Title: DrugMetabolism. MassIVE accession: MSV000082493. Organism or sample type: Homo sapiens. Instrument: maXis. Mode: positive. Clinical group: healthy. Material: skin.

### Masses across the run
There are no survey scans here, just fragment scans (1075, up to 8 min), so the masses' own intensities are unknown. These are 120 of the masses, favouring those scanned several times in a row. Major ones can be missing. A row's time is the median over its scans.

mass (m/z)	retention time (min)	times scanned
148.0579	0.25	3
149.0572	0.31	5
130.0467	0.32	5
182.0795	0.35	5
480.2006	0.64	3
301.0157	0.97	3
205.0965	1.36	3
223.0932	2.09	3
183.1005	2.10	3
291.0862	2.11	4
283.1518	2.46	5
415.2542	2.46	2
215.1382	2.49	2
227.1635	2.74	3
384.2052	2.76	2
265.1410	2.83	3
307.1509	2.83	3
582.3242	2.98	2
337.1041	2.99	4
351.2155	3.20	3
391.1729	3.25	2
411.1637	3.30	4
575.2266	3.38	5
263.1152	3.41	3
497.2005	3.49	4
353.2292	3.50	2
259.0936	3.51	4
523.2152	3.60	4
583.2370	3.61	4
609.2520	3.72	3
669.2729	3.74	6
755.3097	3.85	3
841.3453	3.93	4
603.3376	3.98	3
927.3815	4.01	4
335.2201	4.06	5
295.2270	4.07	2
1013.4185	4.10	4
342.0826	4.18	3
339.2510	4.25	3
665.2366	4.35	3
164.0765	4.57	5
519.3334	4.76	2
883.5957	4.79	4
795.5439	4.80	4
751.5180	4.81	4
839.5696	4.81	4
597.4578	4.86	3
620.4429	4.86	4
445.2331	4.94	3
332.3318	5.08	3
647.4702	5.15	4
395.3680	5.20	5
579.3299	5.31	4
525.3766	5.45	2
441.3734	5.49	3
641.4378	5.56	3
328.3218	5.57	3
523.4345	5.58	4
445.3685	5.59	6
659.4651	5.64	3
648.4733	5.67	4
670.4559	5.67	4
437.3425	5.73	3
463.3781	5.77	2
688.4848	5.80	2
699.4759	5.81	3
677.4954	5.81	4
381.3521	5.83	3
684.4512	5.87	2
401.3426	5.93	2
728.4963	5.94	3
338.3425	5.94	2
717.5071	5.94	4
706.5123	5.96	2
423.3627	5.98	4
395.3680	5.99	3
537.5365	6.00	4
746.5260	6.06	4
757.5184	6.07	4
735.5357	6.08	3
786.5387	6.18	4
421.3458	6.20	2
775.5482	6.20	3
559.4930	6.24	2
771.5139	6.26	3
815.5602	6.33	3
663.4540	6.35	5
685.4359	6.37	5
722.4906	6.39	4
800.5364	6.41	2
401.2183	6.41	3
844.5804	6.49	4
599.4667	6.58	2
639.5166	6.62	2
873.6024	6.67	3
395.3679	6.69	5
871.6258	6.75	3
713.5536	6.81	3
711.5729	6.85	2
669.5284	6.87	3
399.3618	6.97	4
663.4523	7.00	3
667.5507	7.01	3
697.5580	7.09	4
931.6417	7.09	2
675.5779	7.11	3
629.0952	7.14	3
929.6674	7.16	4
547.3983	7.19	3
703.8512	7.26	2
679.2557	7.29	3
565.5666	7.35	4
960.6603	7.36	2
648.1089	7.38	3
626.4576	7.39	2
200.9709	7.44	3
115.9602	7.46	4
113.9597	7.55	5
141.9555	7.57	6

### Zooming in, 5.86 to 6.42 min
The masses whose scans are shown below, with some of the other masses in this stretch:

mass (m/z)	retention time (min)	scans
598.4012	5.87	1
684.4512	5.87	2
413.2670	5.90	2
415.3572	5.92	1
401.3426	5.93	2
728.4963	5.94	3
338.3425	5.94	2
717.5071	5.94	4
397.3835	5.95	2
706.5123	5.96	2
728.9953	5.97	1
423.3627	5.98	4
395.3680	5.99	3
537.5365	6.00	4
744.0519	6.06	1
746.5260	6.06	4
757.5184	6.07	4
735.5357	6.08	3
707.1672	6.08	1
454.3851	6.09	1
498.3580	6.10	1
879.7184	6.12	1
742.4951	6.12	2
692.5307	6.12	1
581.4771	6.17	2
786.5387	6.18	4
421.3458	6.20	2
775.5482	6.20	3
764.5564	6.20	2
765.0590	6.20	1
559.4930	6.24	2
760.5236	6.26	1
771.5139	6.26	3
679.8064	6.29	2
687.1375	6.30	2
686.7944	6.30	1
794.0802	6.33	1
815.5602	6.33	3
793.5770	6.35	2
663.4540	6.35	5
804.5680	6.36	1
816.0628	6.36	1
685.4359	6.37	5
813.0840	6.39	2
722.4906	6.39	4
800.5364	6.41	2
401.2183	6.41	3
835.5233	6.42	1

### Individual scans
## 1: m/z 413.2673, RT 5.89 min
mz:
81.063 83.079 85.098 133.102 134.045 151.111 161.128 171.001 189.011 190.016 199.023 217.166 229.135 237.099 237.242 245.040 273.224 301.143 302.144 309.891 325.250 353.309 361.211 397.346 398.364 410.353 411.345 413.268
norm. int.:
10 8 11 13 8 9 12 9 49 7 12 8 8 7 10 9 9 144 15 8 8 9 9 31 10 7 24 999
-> Tentative composition C24H38NaO4+.

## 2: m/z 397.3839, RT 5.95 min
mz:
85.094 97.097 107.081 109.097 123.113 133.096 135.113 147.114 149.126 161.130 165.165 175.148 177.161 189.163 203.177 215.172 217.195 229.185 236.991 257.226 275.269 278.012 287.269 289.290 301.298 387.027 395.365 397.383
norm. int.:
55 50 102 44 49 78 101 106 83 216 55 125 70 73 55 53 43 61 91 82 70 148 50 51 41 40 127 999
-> The ion is C29H49+. A better scan would help confirm this.

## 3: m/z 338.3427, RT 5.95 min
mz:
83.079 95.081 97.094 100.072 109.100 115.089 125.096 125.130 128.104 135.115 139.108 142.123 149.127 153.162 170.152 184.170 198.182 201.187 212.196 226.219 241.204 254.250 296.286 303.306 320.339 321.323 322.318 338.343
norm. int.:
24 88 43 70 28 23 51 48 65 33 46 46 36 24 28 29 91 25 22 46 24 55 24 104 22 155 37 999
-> The ion is C22H44NO+. A better scan would help confirm this.

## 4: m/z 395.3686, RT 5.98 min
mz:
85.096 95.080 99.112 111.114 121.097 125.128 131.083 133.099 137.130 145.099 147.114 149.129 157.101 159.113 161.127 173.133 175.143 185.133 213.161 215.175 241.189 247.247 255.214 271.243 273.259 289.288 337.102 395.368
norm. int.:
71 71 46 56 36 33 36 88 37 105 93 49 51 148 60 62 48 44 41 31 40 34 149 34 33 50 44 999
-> Tentative composition C29H47+. A better scan would help confirm this.

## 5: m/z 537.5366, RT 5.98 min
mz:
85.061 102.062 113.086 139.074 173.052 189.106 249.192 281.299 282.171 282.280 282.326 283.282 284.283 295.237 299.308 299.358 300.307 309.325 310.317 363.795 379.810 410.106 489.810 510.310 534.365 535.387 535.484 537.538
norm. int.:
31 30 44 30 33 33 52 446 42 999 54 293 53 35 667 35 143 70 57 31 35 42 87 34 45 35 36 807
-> The ion is C34H69N2O2+. A better scan would help confirm this.

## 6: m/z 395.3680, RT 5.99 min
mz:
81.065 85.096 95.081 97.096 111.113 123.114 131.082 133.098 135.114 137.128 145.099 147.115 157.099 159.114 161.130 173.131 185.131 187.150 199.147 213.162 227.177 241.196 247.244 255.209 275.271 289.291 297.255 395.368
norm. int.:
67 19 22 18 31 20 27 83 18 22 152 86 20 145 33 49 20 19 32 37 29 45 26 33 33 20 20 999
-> Tentative composition C29H47+.
Fragment ions:
  145.099 = C11H13+
  147.115 = C11H15+
  161.130 = C12H17+
  173.131 = C13H17+
  185.131 = C14H17+
  199.147 = C15H19+
  213.162 = C16H21+
  227.177 = C17H23+
  241.196 = C18H25+
  255.209 = C19H27+
  275.271 = C20H35+
  289.291 = C21H37+
  297.255 = C22H33+ (C7H14 lost)
  395.368 = precursor
Possible structures (probability):
  Ikshusterol, CCC(CCC(C)C1CCC2C3C(O)C=C4CC(O)CCC4(C)C3CCC12C)C(C)C as [M+H-2H2O]+ 0.19
  Stigmast-4-ene-3,6-diol, CCC(CCC(C)C1CCC2C3CC(O)C4=CC(O)CCC4(C)C3CCC12C)C(C)C as [M+H-2H2O]+ 0.04
  CCC(CCC(C)C1CCC2C3C=CC4=CC=CCC4(C)C3CCC12C)C(C)C as [M+H]+ 0.04
  other 0.73

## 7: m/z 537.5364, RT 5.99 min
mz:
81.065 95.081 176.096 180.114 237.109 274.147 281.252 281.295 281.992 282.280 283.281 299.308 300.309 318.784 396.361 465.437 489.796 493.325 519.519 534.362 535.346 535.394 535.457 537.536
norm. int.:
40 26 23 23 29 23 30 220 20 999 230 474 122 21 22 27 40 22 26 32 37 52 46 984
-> [M+H]+ of C34H68N2O2; a weak lead is N-[2-(hexadecanoylamino)ethyl]hexadecanamide, CCCCCCCCCCCCCCCC(=O)NCCNC(=O)CCCCCCCCCCCCCCC or something close to it. A better scan would help confirm this.
Fragment ions:
  281.295 = C18H37N2+
  282.280 = C18H36NO+
  537.536 = precursor

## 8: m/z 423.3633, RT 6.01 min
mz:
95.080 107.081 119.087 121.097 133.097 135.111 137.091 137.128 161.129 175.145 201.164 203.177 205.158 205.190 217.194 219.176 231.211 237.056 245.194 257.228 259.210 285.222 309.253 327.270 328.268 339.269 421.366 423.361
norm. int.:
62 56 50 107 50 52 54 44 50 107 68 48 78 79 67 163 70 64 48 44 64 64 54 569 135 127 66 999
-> Ion C30H47O+, likely [M+H]+ of C30H46O; structure open.
Fragment ions:
  201.164 = C15H21+
  203.177 = C15H23+
  205.158 = C14H21O+
  217.194 = C16H25+
  219.176 = C15H23O+
  231.211 = C17H27+
  285.222 = C20H29O+
  327.270 = C23H35O+ (C7H12 lost)
  339.269 = C24H35O+ (C6H12 lost)
  423.361 = precursor

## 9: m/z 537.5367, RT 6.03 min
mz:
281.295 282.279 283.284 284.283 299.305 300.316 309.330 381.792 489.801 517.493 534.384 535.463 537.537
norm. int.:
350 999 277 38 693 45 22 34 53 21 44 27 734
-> [M+H]+ of C34H68N2O2; a weak lead is N-[2-(hexadecanoylamino)ethyl]hexadecanamide, CCCCCCCCCCCCCCCC(=O)NCCNC(=O)CCCCCCCCCCCCCCC or something close to it. Class: Fatty Acyls.
Fragment ions:
  281.295 = C18H37N2+
  282.279 = C18H36NO+
  299.305 = C18H39N2O+
  537.537 = precursor

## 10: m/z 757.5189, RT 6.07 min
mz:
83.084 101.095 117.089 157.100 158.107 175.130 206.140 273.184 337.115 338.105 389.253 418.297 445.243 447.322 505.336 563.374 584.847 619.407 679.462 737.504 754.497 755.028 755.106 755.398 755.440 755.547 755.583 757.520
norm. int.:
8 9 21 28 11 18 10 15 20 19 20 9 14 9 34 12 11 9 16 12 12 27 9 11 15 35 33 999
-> Mass differences fit HF to 737.504. By mass alone: 83.084 C6H11+. No confident formula. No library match.

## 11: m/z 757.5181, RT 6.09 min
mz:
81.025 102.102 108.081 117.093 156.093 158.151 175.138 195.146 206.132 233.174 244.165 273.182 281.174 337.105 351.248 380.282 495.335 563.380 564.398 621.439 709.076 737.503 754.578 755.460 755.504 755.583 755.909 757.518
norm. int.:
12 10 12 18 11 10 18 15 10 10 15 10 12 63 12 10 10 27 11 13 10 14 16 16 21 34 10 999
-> By mass alone: 108.081 C7H10N+, 102.102 C4H12N3+. No confident formula. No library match.

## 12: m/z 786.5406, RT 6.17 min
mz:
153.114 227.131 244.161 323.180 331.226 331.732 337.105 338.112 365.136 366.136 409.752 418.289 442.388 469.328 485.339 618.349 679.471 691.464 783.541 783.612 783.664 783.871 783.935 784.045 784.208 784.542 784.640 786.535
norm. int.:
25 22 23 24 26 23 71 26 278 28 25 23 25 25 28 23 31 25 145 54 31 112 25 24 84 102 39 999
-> Tentative composition C46H77NO7P+. Another ion of the same compound would help confirm this.

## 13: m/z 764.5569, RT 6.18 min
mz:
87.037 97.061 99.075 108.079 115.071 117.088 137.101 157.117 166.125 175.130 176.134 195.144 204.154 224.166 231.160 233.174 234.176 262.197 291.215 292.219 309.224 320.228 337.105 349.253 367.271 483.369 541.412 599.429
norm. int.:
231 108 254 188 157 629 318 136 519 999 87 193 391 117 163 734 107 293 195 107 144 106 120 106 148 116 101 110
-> Tentative composition C42H79NNaO9+. Another ion of the same compound would help confirm this. Some main peaks are unassigned, so the spectrum may be mixed.

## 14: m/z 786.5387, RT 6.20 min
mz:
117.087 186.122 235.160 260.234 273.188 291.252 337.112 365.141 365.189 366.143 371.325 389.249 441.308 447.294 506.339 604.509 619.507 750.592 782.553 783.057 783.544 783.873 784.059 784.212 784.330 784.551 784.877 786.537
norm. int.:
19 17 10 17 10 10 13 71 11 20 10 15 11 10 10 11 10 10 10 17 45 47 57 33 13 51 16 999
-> Tentative composition C46H77NO7P+. Another ion of the same compound would help confirm this.

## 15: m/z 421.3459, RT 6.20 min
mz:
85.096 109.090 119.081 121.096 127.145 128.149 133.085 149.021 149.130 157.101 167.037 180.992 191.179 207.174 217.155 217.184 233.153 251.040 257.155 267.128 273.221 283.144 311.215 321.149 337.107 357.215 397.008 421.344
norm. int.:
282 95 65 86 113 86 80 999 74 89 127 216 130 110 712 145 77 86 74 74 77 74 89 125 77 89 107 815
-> Tentative composition C30H45O+. A better scan would help confirm this. Some main peaks are unassigned, so the spectrum may be mixed.

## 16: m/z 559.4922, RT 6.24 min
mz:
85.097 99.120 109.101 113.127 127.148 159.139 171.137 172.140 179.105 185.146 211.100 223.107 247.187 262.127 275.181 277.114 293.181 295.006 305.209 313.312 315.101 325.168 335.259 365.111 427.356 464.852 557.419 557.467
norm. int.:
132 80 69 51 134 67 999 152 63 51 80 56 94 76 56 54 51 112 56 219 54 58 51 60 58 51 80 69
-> By mass alone: 127.148 C9H19+, 109.101 C8H13+. No confident formula. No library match.

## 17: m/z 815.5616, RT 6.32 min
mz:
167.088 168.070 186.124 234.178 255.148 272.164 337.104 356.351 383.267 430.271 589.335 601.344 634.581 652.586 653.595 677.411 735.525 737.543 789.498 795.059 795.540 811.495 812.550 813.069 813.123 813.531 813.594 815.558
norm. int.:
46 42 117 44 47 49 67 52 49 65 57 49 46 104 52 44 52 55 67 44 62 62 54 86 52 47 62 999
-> Tentative composition C46H81NaO8P+. Another ion of the same compound would help confirm this.

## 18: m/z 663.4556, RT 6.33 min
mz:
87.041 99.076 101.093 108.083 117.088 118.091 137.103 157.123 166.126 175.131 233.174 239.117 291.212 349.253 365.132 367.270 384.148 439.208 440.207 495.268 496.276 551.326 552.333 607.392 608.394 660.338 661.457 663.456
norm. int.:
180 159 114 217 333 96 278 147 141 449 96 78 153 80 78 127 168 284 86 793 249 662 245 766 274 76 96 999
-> Tentatively Tris(2,4-di-tert-butylphenyl)phosphate, CC(C)(C)c1ccc(OP(=O)(Oc2ccc(C(C)(C)C)cc2C(C)(C)C)Oc2ccc(C(C)(C)C)cc2C(C)(C)C)c(C(C)(C)C)c1 (C42H63O4P, [M+H]+).
Fragment ions:
  291.212 = C22H27+
  349.253 = C25H33O+
  495.268 = C30H40O4P+
  551.326 = C34H48O4P+
  607.392 = C38H56O4P+ (C4H8 lost)
  663.456 = precursor
Possible structures for C42H63O4P [M+H]+ (probability):
  Tris(2,4-di-tert-butylphenyl)phosphate, CC(C)(C)c1ccc(OP(=O)(Oc2ccc(C(C)(C)C)cc2C(C)(C)C)Oc2ccc(C(C)(C)C)cc2C(C)(C)C)c(C(C)(C)C)c1 0.52
  tris(2,6-ditert-butylphenyl) phosphate, CC(C)(C)c1cccc(C(C)(C)C)c1OP(=O)(Oc1c(C(C)(C)C)cccc1C(C)(C)C)Oc1c(C(C)(C)C)cccc1C(C)(C)C 0.06
  other 0.42

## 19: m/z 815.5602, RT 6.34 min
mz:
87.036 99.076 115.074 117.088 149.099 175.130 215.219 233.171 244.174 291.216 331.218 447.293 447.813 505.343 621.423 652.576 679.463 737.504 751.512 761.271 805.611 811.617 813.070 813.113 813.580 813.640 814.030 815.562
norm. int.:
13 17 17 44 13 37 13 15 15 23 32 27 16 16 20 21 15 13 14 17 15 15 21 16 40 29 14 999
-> Tentative composition C46H81NaO8P+. Another ion of the same compound would help confirm this.

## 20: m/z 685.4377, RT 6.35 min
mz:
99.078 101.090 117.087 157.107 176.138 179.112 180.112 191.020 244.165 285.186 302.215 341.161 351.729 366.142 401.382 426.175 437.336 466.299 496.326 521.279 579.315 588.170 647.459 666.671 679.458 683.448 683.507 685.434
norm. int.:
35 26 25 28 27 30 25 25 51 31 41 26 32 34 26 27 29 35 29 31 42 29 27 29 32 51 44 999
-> Appears at about the same time as scan 18, and together they fit one molecule, C42H63O4P, as [M+H]+ there and [M+Na]+ here. That would make the ion C42H63NaO4P+.

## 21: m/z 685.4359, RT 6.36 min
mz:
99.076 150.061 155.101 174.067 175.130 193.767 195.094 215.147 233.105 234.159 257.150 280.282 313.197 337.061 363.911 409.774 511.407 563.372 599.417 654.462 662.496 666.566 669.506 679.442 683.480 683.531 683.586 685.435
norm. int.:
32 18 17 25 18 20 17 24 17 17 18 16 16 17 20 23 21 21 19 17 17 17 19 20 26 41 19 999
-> Elutes with scan 18, and together they fit one molecule, C42H63O4P, as [M+H]+ there and [M+Na]+ here. The ion is then C42H63NaO4P+.

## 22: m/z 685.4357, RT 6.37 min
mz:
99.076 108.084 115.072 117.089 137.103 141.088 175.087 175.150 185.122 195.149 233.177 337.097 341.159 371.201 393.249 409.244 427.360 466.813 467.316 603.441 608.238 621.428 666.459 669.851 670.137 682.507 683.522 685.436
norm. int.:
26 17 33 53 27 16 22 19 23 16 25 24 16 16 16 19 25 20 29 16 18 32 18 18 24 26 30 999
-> Elutes with scan 18, and the two masses fit one molecule, C42H63O4P, as [M+H]+ there and [M+Na]+ here. The ion is then C42H63NaO4P+.

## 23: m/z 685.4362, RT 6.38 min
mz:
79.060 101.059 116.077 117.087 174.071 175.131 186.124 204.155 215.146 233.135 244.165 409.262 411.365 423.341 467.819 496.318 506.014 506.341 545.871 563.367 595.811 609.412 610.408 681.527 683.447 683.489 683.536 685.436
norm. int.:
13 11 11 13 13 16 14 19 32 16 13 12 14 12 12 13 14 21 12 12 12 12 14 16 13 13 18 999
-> Comes out with scan 18, and together they fit one molecule, C42H63O4P, as [M+H]+ there and [M+Na]+ here. That would make the ion C42H63NaO4P+.

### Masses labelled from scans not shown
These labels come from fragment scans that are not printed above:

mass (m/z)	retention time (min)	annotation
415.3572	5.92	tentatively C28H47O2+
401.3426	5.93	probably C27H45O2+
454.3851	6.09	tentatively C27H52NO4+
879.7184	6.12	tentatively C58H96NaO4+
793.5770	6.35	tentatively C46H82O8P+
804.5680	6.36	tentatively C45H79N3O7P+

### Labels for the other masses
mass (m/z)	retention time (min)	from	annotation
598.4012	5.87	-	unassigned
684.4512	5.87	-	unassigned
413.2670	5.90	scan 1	tentatively C24H38NaO4+
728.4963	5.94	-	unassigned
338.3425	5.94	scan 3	probably C22H44NO+
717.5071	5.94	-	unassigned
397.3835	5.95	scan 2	probably C29H49+
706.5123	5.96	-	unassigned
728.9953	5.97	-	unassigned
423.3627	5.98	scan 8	probably C30H46O [M+H]+
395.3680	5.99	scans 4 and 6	tentatively C29H47+
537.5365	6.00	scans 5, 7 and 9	tentatively N-[2-(hexadecanoylamino)ethyl]hexadecanamide or an isomer, C34H68N2O2 [M+H]+, usually a lab contaminant
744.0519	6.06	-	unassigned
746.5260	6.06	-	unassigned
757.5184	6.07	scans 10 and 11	unassigned
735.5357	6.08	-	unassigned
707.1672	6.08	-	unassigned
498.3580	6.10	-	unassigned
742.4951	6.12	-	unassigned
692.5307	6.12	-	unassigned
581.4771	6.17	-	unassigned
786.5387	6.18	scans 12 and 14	tentatively C46H77NO7P+
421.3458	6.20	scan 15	tentatively C30H45O+ (the spectrum may be mixed)
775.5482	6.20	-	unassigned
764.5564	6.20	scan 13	tentatively C42H79NNaO9+ (the spectrum may be mixed)
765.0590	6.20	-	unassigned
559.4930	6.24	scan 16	unassigned
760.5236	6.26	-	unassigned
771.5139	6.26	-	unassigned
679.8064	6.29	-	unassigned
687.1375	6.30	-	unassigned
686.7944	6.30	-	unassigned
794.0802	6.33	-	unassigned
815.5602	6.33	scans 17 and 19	tentatively C46H81NaO8P+
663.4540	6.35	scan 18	tentatively Tris(2,4-di-tert-butylphenyl)phosphate, C42H63O4P [M+H]+, usually a lab contaminant
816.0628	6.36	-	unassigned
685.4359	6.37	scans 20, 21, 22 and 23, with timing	probably [M+Na]+ of the molecule that gives 663.4540 (tentatively Tris(2,4-di-tert-butylphenyl)phosphate), usually a lab contaminant
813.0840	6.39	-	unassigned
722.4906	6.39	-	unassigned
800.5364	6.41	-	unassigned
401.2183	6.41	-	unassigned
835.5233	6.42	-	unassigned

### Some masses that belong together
- At 6.35 min, 2 masses probably come from one molecule, tentatively Tris(2,4-di-tert-butylphenyl)phosphate (C42H63O4P), usually a lab contaminant: 663.4540 [M+H]+ and 685.4359 [M+Na]+.